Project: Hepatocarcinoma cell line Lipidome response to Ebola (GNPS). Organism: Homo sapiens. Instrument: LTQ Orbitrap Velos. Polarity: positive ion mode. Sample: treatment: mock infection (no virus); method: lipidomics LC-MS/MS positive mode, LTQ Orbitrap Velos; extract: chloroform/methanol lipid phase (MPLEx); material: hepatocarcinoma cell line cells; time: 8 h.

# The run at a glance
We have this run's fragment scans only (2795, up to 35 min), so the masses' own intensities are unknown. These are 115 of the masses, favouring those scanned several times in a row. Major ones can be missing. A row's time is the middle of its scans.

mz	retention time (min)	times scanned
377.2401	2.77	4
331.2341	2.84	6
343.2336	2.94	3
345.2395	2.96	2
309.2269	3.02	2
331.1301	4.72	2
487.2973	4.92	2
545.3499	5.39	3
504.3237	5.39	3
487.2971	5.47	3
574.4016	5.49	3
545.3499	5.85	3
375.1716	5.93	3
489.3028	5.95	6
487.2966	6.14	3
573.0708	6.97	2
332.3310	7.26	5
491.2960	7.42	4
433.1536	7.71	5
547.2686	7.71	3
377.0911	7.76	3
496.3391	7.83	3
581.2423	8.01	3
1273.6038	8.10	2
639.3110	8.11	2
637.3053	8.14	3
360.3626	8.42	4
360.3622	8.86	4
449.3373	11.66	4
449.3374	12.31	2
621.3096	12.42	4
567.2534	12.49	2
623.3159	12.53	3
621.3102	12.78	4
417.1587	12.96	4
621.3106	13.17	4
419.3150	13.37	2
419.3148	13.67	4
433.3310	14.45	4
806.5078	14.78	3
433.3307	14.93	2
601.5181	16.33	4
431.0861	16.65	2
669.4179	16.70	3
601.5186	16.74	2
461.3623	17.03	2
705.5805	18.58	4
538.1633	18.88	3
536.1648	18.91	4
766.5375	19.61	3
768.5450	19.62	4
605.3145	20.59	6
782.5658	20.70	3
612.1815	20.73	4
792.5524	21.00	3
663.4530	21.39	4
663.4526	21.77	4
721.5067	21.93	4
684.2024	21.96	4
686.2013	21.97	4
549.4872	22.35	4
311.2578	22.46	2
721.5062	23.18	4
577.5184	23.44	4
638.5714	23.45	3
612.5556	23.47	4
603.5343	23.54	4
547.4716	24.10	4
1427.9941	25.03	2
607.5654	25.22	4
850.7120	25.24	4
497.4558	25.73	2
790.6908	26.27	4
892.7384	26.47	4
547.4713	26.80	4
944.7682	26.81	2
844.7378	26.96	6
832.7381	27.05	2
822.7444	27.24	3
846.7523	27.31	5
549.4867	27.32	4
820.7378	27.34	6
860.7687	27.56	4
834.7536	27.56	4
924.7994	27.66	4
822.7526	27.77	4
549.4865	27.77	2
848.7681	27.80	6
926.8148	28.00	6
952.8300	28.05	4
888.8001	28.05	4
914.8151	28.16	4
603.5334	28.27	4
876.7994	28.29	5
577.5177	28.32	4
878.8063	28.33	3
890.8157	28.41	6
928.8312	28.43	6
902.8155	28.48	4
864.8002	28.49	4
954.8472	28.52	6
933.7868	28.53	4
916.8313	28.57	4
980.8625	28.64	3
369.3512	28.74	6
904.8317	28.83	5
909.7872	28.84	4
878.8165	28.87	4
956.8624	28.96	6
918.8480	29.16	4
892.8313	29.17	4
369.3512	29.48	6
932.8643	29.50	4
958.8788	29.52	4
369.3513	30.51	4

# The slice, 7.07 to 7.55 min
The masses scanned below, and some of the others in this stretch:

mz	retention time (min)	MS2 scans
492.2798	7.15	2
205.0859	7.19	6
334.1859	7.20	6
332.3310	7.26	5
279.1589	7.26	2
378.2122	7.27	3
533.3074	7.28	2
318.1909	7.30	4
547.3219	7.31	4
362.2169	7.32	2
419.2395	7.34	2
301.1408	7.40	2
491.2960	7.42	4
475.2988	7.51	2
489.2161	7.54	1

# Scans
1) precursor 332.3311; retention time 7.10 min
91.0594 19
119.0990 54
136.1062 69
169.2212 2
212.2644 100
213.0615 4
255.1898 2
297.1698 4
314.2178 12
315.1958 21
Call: Ion formula C23H42N+; adduct and structure open. A better scan would help confirm this. Much of the strong signal is not assigned to this ion.

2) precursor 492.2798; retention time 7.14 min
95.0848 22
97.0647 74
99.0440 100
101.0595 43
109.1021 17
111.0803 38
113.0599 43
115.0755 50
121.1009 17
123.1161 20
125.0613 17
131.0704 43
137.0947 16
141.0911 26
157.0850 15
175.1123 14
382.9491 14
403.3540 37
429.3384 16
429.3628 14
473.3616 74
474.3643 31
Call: Tentative composition C23H42NO10+. (p = 0.59).
Assigned peaks:
  95.0848 C7H11+
  97.0647 C6H9O+
  99.0440 C5H7O2+
  101.0595 C5H9O2+
  109.1021 C8H13+
  111.0803 C7H11O+
  113.0599 C6H9O2+
  115.0755 C6H11O2+
  121.1009 C9H13+
  123.1161 C9H15+
  131.0704 C6H11O3+
  141.0911 C8H13O2+
  175.1123 C12H15O+

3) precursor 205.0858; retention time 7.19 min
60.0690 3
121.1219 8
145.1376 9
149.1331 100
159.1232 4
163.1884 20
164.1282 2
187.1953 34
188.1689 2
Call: Tentative composition C12H13O3+. A better scan would help confirm this. Much of the strong signal is not assigned to this ion.

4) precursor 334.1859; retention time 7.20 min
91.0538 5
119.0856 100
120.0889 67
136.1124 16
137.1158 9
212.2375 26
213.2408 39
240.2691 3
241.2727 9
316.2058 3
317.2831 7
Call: Small ions: 136.1124 C9H14N+, 119.0856 C9H11+, 91.0538 C7H7+. No confident formula. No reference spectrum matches.

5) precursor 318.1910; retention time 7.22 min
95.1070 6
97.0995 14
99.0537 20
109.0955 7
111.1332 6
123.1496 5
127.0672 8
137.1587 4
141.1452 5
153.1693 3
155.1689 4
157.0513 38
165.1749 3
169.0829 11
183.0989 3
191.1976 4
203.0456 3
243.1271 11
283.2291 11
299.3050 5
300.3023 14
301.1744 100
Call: Ion formula C15H28NO6+; adduct and structure open. A better scan would help confirm this. Much of the strong signal is not assigned to this ion.

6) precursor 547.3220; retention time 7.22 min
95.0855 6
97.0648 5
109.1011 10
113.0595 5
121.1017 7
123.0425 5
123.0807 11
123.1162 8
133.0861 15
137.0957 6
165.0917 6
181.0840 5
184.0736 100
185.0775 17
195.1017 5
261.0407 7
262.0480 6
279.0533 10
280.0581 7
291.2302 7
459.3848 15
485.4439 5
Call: Small ions: 165.0917 C10H13O2+, 133.0861 C6H13O3+, 123.0807 C8H11O+, 121.1017 C9H13+, 113.0595 C6H9O2+, 109.1011 C8H13+, 97.0648 C6H9O+, 95.0855 C7H11+. No confident formula. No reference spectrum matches.

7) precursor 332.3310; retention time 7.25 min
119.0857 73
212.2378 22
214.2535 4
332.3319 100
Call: Likely dodecyl-[(4-ethylphenyl)methyl]-dimethylazanium, CCCCCCCCCCCC[N+](C)(C)Cc1ccc(CC)cc1 or a close isomer (C23H42N, [M]+). (p = 0.72). Likely class: Benzene and substituted derivatives.
Assigned peaks:
  119.0857 C9H11+
  212.2378 C14H30N+
  214.2535 C14H32N+
  332.3319 C23H42N+ (precursor)

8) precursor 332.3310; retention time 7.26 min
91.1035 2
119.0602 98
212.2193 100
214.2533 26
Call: Tentative composition C23H42N+. A better scan would help confirm this. Much of the strong signal is not assigned to this ion.

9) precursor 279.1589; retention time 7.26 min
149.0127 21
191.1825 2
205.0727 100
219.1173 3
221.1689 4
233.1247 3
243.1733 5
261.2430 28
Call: Ion formula C16H23O4+; adduct and structure open. A better scan would help confirm this. Much of the strong signal is not assigned to this ion.

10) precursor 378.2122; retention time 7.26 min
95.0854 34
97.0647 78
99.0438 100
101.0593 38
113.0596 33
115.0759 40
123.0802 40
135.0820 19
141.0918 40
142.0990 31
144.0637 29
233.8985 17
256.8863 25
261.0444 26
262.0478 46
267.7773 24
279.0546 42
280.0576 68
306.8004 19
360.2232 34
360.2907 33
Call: Small ions: 123.0802 C8H11O+, 115.0759 C6H11O2+, 113.0596 C6H9O2+, 99.0438 C5H7O2+, 97.0647 C6H9O+, 95.0854 C7H11+. No confident formula. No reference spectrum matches.

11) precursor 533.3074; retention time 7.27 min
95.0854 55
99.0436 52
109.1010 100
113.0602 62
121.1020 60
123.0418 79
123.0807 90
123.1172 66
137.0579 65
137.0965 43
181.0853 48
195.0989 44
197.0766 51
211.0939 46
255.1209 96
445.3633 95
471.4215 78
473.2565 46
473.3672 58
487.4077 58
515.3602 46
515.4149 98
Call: Tentative composition C28H46NaO8+. (p = 0.62).
Assigned peaks:
  95.0854 C7H11+
  99.0436 C5H7O2+
  109.1010 C8H13+
  113.0602 C6H9O2+
  121.1020 C9H13+
  123.0418 C5H8NaO2+
  123.0807 C8H11O+
  123.1172 C9H15+
  137.0579 C6H10NaO2+
  137.0965 C9H13O+
  181.0853 C10H13O3+
  195.0989 C9H16NaO3+
  211.0939 C9H16NaO4+
  255.1209 C11H20NaO5+

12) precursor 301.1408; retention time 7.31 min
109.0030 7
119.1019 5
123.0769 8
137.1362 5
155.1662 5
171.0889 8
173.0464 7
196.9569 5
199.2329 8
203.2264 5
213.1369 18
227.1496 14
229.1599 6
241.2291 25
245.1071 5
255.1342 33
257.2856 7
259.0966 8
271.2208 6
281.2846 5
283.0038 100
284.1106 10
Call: Tentative composition C16H22NaO4+. A better scan would help confirm this. Much of the strong signal is not assigned to this ion.

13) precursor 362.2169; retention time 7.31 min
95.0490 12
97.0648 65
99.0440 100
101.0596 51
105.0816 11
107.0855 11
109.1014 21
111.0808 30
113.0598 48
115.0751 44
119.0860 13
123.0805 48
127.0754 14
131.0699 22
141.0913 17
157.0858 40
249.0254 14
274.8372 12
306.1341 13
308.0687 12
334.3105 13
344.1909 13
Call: Ion C17H32NO7+, likely [M+NH4]+ of C17H28O7; structure open. (p = 0.77).
Assigned peaks:
  95.0490 C6H7O+
  97.0648 C6H9O+
  99.0440 C5H7O2+
  101.0596 C5H9O2+
  107.0855 C8H11+
  109.1014 C8H13+
  111.0808 C7H11O+
  113.0598 C6H9O2+
  115.0751 C6H11O2+
  119.0860 C9H11+
  123.0805 C8H11O+
  127.0754 C7H11O2+
  131.0699 C6H11O3+
  141.0913 C8H13O2+
  157.0858 C8H13O3+

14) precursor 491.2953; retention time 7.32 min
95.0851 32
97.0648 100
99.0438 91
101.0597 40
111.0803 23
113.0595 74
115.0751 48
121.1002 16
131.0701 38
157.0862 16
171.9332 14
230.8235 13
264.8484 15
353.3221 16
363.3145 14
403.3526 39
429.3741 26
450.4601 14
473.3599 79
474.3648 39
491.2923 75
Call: Tentative composition C23H43N2O9+. (p = 0.57).
Structure candidates for C23H39NO9 [M+NH4]+, most likely first:
  0.14 C=C1CC(OC)(C(O)C(=O)NC2OCOC3C2OC(CCO)C(C)(C)C3OC)OC(C)C1C
  0.86 not listed
Assigned peaks:
  95.0851 C7H11+
  97.0648 C6H9O+
  99.0438 C5H7O2+
  101.0597 C5H9O2+
  111.0803 C7H11O+
  113.0595 C6H9O2+
  115.0751 C6H11O2+
  131.0701 C6H11O3+
  157.0862 C8H13O3+
  491.2923 C23H43N2O9+ (precursor)

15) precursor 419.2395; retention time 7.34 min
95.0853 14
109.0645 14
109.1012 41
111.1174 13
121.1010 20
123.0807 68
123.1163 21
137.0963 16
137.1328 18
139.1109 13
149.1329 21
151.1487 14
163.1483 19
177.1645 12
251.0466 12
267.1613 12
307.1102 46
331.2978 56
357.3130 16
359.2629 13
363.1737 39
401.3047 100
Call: Small ions: 163.1483 C12H19+, 151.1487 C11H19+, 149.1329 C11H17+, 137.1328 C10H17+, 137.0963 C9H13O+, 123.0807 C8H11O+, 121.1010 C9H13+, 111.1174 C8H15+, 109.1012 C8H13+, 109.0645 C7H9O+, 95.0853 C7H11+. No confident formula. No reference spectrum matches.

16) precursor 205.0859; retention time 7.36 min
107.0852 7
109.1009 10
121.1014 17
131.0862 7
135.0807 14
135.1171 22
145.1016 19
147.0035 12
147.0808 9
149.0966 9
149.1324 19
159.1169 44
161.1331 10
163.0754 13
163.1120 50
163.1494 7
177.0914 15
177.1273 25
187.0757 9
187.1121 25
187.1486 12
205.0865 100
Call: Tentative composition C12H13O3+. A better scan would help confirm this.

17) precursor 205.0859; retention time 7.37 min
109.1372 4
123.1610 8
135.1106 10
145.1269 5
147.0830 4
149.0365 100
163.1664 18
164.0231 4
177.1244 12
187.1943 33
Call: Tentative composition C12H13O3+. A better scan would help confirm this. Much of the strong signal is not assigned to this ion.

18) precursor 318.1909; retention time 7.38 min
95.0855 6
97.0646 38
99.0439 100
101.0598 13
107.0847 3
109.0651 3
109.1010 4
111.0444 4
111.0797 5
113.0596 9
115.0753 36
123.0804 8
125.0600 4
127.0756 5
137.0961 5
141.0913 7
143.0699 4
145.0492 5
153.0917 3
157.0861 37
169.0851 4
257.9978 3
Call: Ion C15H28NO6+, likely [M+NH4]+ of C15H24O6; structure open. (p = 0.88).
Structure candidates for C15H24O6 [M+NH4]+, most likely first:
  0.11 CC=COC1C(C2COC(C)(C)O2)OC2OC(C)(C)OC21
  0.89 not listed
Assigned peaks:
  95.0855 C7H11+
  97.0646 C6H9O+
  99.0439 C5H7O2+
  101.0598 C5H9O2+
  109.1010 C8H13+
  111.0797 C7H11O+
  113.0596 C6H9O2+
  115.0753 C6H11O2+
  123.0804 C8H11O+
  125.0600 C7H9O2+
  127.0756 C7H11O2+
  137.0961 C9H13O+
  141.0913 C8H13O2+
  145.0492 C6H9O4+
  157.0861 C8H13O3+

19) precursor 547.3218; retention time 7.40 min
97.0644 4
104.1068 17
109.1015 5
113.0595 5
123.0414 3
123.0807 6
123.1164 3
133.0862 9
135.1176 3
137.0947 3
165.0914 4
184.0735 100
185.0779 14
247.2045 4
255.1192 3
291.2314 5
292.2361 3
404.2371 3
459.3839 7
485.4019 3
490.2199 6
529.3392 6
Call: Small ions: 133.0862 C6H13O3+, 123.0807 C8H11O+, 104.1068 C5H14NO+. No confident formula. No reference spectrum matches.

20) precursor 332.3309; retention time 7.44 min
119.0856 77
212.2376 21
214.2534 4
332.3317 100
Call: Likely dodecyl-[(4-ethylphenyl)methyl]-dimethylazanium, CCCCCCCCCCCC[N+](C)(C)Cc1ccc(CC)cc1 or a close isomer (C23H42N, [M]+). (p = 0.72). Likely class: Benzene and substituted derivatives.
Assigned peaks:
  119.0856 C9H11+
  212.2376 C14H30N+
  214.2534 C14H32N+
  332.3317 C23H42N+ (precursor)

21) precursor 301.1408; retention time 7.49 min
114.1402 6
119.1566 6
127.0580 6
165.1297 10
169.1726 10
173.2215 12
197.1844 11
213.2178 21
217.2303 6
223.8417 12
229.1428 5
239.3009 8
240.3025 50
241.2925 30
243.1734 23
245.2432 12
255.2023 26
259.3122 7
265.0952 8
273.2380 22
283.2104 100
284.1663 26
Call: Ion formula C16H22NaO4+; adduct and structure open. Another ion of the same compound would help confirm this. Much of the strong signal is not assigned to this ion.

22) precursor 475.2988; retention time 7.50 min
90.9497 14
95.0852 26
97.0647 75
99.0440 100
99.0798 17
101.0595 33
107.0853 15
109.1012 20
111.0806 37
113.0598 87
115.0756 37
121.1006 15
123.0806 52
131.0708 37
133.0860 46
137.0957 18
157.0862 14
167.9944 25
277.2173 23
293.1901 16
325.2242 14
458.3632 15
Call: Small ions: 157.0862 C8H13O3+, 133.0860 C6H13O3+, 131.0708 C6H11O3+, 123.0806 C8H11O+, 115.0756 C6H11O2+, 113.0598 C6H9O2+, 111.0806 C7H11O+, 109.1012 C8H13+, 107.0853 C8H11+, 101.0595 C5H9O2+, 99.0440 C5H7O2+, 97.0647 C6H9O+, 95.0852 C7H11+. Ranked ion formulas (unconfirmed): C27H43N2O3S+, score 0.13. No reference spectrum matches.

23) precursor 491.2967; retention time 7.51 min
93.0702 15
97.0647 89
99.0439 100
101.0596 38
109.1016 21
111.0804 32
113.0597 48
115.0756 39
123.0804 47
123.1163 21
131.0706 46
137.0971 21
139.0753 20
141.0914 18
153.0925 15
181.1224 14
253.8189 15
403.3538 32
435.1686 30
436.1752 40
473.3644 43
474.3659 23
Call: Small ions: 141.0914 C8H13O2+, 131.0706 C6H11O3+, 123.0804 C8H11O+, 115.0756 C6H11O2+, 113.0597 C6H9O2+, 111.0804 C7H11O+, 109.1016 C8H13+, 101.0596 C5H9O2+, 99.0439 C5H7O2+, 97.0647 C6H9O+, 93.0702 C7H9+. Ranked ion formulas (unconfirmed): C26H44NaO7+, score 0.09. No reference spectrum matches.

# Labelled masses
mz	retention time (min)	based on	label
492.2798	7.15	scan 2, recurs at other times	tentatively C23H42NO10+ (perhaps background, or a peak's tail)
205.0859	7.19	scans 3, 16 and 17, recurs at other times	tentatively C12H13O3+ (the spectrum may be mixed) (perhaps background, or a peak's tail)
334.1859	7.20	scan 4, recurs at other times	not assigned (perhaps background, or a peak's tail)
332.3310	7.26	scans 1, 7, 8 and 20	likely dodecyl-[(4-ethylphenyl)methyl]-dimethylazanium or an isomer, C23H42N [M]+, usually a lab contaminant
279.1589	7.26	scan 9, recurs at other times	probably C16H23O4+ (the spectrum may be mixed) (perhaps background, or a peak's tail)
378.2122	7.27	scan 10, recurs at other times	not assigned (perhaps background, or a peak's tail)
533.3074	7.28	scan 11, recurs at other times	tentatively C28H46NaO8+ (perhaps background, or a peak's tail)
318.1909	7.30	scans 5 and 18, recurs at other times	probably C15H24O6 [M+NH4]+ (perhaps background, or a peak's tail)
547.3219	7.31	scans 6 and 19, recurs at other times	not assigned (perhaps background, or a peak's tail)
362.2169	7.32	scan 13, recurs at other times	probably C17H28O7 [M+NH4]+ (perhaps background, or a peak's tail)
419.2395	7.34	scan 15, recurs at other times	not assigned (perhaps background, or a peak's tail)
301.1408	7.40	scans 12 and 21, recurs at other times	tentatively C16H22NaO4+ (the spectrum may be mixed) (perhaps background, or a peak's tail)
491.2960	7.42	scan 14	tentatively C23H43N2O9+
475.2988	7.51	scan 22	not assigned
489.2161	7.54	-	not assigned